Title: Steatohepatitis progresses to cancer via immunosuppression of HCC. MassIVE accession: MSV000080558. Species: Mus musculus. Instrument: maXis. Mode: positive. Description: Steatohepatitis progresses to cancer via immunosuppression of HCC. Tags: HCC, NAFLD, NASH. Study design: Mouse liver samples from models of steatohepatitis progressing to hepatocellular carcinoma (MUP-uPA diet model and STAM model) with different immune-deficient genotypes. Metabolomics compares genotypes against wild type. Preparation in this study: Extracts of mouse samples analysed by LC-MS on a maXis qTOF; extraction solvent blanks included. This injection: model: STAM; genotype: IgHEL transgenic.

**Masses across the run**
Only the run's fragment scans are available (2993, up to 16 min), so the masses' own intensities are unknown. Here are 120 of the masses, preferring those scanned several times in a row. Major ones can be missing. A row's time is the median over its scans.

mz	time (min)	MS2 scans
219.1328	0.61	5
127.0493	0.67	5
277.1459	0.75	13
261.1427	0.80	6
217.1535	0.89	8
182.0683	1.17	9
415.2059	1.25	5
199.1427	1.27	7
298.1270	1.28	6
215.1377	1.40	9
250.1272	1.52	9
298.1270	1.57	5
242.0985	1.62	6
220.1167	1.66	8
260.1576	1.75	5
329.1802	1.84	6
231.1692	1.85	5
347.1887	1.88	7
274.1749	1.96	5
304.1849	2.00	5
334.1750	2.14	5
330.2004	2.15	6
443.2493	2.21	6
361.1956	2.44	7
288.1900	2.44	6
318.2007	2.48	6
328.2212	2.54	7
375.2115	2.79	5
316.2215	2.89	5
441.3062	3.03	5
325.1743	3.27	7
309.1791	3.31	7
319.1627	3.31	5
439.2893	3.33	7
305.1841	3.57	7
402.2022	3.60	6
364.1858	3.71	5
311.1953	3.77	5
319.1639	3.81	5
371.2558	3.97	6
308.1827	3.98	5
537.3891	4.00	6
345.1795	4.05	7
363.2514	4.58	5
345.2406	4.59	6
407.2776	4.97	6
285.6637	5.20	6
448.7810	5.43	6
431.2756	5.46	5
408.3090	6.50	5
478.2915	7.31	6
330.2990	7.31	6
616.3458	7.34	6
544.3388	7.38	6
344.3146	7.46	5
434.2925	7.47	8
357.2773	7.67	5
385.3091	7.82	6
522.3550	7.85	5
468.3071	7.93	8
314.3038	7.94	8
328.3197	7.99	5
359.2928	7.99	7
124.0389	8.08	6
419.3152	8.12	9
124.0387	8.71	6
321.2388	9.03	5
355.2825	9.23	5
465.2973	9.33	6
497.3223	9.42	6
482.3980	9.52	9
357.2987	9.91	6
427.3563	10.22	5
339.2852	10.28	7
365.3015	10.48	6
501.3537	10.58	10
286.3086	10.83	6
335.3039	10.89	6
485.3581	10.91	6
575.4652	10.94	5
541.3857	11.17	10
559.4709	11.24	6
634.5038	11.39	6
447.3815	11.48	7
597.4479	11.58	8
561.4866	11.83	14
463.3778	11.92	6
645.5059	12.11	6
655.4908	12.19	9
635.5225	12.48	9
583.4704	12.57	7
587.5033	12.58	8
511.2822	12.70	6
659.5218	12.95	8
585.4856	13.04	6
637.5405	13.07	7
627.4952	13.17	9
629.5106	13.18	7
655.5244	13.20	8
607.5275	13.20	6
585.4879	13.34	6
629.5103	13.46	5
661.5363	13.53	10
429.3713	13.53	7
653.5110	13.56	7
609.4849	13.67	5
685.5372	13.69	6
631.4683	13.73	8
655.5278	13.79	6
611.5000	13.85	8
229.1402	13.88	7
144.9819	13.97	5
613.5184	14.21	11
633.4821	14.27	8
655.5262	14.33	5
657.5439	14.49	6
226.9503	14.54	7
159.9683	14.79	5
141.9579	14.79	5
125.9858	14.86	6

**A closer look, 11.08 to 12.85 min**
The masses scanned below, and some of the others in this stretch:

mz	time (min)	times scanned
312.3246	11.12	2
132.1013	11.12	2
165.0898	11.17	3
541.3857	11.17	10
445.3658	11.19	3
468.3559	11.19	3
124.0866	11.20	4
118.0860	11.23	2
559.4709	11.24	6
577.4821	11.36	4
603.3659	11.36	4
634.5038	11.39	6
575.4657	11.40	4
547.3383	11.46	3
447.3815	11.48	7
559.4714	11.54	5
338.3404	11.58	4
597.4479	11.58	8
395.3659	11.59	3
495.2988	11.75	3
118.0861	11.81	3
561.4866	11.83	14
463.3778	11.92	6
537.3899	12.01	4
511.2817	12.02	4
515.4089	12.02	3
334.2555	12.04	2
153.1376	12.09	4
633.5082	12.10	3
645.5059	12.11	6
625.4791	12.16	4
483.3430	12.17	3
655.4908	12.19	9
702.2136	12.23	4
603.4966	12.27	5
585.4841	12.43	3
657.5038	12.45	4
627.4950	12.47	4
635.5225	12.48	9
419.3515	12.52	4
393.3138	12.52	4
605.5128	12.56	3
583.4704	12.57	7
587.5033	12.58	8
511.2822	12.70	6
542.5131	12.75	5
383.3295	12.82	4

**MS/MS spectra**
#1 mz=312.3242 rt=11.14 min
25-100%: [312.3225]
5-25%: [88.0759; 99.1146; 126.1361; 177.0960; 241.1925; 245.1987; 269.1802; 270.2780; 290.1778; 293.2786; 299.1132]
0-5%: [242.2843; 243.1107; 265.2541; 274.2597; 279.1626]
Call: Best ion formula, uncertain: C20H42NO+. A better scan would help confirm this.

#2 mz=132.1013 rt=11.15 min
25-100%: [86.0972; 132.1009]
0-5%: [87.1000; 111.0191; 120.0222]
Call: Tentatively Leucine, CC(C)CC(N)C(=O)O or a related isomer (C6H13NO2, [M+H]+). A better scan would help confirm this.
Assigned peaks:
  86.0972 = C5H12N+ loss of CH2O2
  132.1009 = precursor

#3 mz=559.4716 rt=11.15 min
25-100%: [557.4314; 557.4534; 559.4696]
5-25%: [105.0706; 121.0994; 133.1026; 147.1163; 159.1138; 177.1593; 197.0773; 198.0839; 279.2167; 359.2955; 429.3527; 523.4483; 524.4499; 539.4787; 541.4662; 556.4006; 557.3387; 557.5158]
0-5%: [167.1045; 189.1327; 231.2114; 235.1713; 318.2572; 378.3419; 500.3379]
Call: Ion formula C36H63O4+; adduct and structure open.

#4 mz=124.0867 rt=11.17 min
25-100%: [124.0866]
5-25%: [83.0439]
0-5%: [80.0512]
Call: Ion formula C6H10N3+; adduct and structure open. A better scan would help confirm this.

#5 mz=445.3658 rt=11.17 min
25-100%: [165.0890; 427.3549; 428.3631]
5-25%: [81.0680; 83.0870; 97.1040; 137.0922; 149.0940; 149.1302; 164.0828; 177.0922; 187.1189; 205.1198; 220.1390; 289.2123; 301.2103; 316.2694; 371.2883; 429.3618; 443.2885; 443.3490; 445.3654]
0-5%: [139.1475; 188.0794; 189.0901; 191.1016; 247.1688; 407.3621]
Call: Best ion formula, uncertain: C29H49O3+. A better scan would help confirm this.
Assigned peaks:
  139.1475 = C10H19+
  165.0890 = C10H13O2+
  189.0901 = C12H13O2+
  205.1198 = C13H17O2+
  247.1688 = C16H23O2+ loss of C13H26O
  427.3549 = C29H47O2+ loss of H2O
  445.3654 = precursor

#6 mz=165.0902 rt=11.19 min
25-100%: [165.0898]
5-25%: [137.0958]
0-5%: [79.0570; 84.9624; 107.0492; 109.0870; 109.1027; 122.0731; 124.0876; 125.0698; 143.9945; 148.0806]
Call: Likely formula C10H12O2 ([M+H]+, ion C10H13O2+). A better scan would help confirm this.
Assigned peaks:
  107.0492 = C7H7O+ loss of C3H6O
  137.0958 = C9H13O+ loss of CO
  165.0898 = precursor

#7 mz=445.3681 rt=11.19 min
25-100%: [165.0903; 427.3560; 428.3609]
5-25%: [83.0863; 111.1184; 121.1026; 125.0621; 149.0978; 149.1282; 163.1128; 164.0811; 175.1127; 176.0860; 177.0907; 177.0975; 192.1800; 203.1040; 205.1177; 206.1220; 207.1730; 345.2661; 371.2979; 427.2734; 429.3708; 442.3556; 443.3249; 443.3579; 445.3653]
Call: Likely formula C29H48O3 ([M+H]+, ion C29H49O3+). Likely class: Prenol lipids.
Chance of each structure for C29H48O3 [M+H]+:
  Cc1c(C)c2c(c(C)c1O)CC(=O)C(C)(CCCC(C)CCCC(C)CCCC(C)C)O2 0.04
  Cc1c(C)c2c(c(C)c1O)CCC(C)(CCCC(C)CCCC(C)CCCC(C)C=O)O2 (in silico) 0.03
  Cc1c(C)c2c(c(C)c1O)CCC(C)(CCCC(C)CCCC(C)CCCC1(C)CO1)O2 (in silico) 0.03
  not listed 0.90
Assigned peaks:
  83.0863 = C6H11+
  165.0903 = C10H13O2+
  177.0907 = C11H13O2+
  207.1730 = C14H23O+
  427.3560 = C29H47O2+ loss of H2O
  445.3653 = precursor

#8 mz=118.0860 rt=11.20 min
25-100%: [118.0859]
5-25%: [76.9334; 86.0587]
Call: Ion formula C5H12NO2+; adduct and structure open. A better scan would help confirm this.
Assigned peaks:
  86.0587 = C4H8NO+ loss of CH4O
  118.0859 = precursor

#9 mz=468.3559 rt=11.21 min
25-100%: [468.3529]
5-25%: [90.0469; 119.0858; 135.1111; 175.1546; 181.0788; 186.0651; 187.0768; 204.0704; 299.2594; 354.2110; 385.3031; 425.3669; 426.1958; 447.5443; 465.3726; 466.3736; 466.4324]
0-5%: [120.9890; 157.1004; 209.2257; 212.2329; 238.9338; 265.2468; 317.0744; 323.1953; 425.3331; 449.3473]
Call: Fragments with one fitting formula: 157.1004 C12H13+, 135.1111 C5H15N2O2+, 119.0858 C9H11+.

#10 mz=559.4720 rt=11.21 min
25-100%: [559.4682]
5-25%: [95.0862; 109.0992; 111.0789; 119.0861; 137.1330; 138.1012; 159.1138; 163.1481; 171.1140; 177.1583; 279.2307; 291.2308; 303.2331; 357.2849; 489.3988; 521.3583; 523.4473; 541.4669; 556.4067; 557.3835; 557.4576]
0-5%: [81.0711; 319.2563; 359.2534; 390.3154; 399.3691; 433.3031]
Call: Best ion formula, uncertain: C36H63O4+. A better scan would help confirm this.

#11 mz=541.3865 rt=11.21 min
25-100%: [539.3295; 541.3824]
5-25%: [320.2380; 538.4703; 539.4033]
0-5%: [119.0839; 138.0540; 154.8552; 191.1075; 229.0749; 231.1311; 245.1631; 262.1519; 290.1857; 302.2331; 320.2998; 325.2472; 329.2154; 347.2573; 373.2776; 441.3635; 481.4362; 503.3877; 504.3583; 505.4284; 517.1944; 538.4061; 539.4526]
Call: Best ion formula, uncertain: C32H54NaO5+. Another ion of the same compound would help confirm this.

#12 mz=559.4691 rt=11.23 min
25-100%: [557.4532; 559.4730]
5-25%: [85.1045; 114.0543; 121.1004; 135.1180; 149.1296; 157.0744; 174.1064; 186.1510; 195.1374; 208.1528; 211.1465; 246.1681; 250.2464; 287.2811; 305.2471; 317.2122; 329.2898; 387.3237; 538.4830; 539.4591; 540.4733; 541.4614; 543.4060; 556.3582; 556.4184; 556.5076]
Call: Best ion formula, uncertain: C36H63O4+. A better scan would help confirm this.

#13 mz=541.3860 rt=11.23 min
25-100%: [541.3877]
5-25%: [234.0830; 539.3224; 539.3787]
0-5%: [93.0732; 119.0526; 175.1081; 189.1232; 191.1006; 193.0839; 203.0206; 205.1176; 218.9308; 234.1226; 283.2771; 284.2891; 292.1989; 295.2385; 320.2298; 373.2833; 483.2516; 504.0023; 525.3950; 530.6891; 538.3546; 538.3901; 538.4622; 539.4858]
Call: Best ion formula, uncertain: C32H54NaO5+. Another ion of the same compound would help confirm this.

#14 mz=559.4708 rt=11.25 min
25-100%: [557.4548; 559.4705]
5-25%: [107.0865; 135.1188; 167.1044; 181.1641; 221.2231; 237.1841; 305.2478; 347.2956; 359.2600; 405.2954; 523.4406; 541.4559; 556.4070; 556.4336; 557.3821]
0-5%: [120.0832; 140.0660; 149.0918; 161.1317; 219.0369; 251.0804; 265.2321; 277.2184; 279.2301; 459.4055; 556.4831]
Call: Best ion formula, uncertain: C36H63O4+.

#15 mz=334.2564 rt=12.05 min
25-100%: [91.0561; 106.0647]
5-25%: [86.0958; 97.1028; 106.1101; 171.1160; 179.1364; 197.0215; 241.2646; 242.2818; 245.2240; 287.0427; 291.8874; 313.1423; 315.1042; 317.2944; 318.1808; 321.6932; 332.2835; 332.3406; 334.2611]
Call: Fragments with one fitting formula: 106.0647 C7H8N+, 86.0958 C5H12N+. Ranked ion formulas (unconfirmed): C21H36NS+, score 0.34.

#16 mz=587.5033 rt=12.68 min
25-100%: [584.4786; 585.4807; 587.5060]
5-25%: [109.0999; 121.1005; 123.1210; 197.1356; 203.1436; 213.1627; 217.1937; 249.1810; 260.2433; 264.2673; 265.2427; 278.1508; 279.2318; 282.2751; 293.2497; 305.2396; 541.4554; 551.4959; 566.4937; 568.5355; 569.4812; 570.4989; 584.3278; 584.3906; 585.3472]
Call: Best ion formula, uncertain: C38H67O4+. A better scan would help confirm this.

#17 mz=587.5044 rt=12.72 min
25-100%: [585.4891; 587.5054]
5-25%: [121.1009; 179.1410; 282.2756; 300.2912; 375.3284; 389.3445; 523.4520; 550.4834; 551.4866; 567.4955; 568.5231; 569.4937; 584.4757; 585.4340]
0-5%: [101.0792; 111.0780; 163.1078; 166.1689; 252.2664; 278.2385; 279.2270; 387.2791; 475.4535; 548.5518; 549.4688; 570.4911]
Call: Best ion formula, uncertain: C38H67O4+. A better scan would help confirm this.

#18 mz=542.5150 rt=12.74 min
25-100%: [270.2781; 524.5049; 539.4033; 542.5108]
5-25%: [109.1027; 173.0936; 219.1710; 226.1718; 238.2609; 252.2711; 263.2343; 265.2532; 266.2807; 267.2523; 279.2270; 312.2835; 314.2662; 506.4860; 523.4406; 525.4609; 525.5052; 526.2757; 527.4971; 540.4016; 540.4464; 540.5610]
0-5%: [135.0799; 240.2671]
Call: Likely formula C33H67NO4 ([M+H]+, ion C33H68NO4+).

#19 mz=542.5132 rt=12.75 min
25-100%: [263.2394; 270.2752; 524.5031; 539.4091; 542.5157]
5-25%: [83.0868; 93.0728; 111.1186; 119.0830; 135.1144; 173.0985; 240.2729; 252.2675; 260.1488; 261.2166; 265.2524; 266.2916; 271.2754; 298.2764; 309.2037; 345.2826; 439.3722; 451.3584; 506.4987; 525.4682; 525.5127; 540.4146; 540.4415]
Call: Ion formula C33H68NO4+; adduct and structure open.

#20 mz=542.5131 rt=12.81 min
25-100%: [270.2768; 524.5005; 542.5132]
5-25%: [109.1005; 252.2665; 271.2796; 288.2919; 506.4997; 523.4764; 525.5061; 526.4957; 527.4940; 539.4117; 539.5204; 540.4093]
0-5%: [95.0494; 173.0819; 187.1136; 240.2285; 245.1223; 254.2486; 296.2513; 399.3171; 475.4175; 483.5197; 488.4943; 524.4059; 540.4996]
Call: Likely formula C33H67NO4 ([M+H]+, ion C33H68NO4+). Likely class: Sphingolipids.
Assigned peaks:
  95.0494 = C6H7O+
  109.1005 = C8H13+
  252.2665 = C17H34N+
  254.2486 = C16H32NO+
  270.2768 = C17H36NO+
  524.5005 = C33H66NO3+ loss of H2O
  542.5132 = precursor

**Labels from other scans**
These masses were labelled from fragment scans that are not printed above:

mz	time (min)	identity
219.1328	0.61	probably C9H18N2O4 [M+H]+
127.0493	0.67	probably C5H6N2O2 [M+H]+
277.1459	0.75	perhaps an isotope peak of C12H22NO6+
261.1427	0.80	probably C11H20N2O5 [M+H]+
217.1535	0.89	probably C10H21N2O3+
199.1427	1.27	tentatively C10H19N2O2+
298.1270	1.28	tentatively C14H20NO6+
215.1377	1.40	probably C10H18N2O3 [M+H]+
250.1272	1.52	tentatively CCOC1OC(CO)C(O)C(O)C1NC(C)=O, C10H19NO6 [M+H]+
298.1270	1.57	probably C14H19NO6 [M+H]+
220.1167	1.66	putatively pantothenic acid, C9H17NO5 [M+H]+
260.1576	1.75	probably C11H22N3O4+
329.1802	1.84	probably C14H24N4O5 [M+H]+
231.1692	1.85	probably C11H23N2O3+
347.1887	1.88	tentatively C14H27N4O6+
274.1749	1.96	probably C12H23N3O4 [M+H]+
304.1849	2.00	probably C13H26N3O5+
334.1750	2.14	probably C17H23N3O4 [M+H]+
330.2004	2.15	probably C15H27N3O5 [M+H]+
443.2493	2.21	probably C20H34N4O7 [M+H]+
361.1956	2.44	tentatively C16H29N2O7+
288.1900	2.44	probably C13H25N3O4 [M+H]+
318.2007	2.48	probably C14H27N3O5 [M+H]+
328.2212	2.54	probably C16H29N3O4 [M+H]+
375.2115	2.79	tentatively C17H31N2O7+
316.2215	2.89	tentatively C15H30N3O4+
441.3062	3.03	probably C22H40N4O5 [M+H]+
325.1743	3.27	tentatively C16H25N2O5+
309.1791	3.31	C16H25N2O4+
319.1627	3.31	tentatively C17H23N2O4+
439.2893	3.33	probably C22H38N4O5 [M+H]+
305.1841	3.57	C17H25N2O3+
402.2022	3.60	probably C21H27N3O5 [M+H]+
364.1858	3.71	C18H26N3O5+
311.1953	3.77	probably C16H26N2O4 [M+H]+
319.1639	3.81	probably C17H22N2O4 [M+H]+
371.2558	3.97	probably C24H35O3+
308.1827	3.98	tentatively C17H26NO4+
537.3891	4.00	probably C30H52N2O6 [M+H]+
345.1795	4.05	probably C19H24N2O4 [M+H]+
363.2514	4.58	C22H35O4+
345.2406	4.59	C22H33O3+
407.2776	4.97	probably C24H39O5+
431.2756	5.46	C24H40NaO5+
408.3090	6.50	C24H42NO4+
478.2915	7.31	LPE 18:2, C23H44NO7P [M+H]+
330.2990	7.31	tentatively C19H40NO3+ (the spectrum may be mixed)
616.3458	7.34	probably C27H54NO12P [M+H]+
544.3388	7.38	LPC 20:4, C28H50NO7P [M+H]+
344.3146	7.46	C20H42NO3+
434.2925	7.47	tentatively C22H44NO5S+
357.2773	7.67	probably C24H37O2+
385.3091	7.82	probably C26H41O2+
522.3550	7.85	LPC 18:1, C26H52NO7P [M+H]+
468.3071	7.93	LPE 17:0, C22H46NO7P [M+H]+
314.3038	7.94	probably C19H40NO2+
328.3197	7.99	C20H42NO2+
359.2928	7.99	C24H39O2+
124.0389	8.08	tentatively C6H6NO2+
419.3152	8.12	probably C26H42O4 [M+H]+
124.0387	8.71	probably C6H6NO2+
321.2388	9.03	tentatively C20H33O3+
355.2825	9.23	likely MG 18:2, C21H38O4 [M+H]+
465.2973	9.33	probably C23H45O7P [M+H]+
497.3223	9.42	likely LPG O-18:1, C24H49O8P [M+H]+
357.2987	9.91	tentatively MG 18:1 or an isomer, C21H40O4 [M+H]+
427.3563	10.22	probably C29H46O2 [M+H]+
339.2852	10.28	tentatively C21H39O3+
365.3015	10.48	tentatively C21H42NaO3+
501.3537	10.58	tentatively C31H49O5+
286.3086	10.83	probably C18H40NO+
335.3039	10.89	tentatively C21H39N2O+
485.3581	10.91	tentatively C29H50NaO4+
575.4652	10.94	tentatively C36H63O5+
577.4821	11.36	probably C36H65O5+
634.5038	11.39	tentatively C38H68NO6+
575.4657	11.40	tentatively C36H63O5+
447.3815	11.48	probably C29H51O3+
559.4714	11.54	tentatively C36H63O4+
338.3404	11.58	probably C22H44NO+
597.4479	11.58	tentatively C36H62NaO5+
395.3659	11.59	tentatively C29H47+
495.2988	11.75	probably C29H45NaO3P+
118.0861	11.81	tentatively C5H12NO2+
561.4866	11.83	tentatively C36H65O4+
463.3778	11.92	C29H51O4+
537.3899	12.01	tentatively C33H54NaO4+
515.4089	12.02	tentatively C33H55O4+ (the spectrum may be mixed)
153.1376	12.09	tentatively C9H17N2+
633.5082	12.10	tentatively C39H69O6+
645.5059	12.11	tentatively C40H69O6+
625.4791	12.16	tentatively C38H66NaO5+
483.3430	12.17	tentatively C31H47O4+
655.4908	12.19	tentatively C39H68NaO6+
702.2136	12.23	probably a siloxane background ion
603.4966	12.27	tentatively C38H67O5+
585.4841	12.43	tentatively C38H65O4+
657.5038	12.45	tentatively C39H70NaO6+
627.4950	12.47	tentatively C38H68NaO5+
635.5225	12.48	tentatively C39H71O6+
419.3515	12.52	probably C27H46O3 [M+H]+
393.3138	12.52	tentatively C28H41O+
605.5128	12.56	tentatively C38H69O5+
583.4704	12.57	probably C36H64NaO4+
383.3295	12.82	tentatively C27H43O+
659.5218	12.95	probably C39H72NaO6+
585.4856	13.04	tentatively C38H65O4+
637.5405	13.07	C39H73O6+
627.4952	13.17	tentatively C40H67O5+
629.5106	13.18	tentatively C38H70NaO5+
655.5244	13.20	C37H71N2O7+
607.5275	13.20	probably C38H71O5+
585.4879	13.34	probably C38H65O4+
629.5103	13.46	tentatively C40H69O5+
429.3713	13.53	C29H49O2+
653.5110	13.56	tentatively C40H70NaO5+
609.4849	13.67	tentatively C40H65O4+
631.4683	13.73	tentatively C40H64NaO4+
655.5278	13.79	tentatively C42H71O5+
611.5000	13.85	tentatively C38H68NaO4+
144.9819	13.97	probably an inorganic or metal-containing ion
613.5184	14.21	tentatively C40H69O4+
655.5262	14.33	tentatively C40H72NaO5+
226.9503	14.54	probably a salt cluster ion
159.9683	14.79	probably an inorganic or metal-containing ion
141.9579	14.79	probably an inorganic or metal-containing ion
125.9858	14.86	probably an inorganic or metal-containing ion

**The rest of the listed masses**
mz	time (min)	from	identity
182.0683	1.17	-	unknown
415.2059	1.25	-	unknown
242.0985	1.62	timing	probably [M+Na]+ of the molecule that gives 220.1167 (putatively pantothenic acid)
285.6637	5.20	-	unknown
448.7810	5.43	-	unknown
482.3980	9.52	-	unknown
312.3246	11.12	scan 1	tentatively C20H42NO+
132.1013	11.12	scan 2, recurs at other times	tentatively Leucine or an isomer, C6H13NO2 [M+H]+ (perhaps background, or a peak's tail)
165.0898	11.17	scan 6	probably C10H12O2 [M+H]+
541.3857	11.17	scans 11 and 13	tentatively C32H54NaO5+
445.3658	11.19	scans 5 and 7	probably C29H48O3 [M+H]+
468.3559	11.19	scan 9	unknown
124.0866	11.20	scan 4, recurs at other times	probably C6H10N3+ (perhaps background, or a peak's tail)
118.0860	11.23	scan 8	probably C5H12NO2+
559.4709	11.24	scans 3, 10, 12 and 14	probably C36H63O4+
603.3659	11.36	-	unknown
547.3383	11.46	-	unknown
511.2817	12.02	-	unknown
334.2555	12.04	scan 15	unknown
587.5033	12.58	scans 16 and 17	tentatively C38H67O4+
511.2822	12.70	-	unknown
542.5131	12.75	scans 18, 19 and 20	probably C33H67NO4 [M+H]+
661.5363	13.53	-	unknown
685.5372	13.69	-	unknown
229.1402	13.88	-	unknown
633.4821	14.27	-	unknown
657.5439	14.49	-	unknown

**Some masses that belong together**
- At 1.66 min, 2 masses probably come from one molecule, putatively pantothenic acid (C9H17NO5): 220.1167 [M+H]+ and 242.0985 [M+Na]+.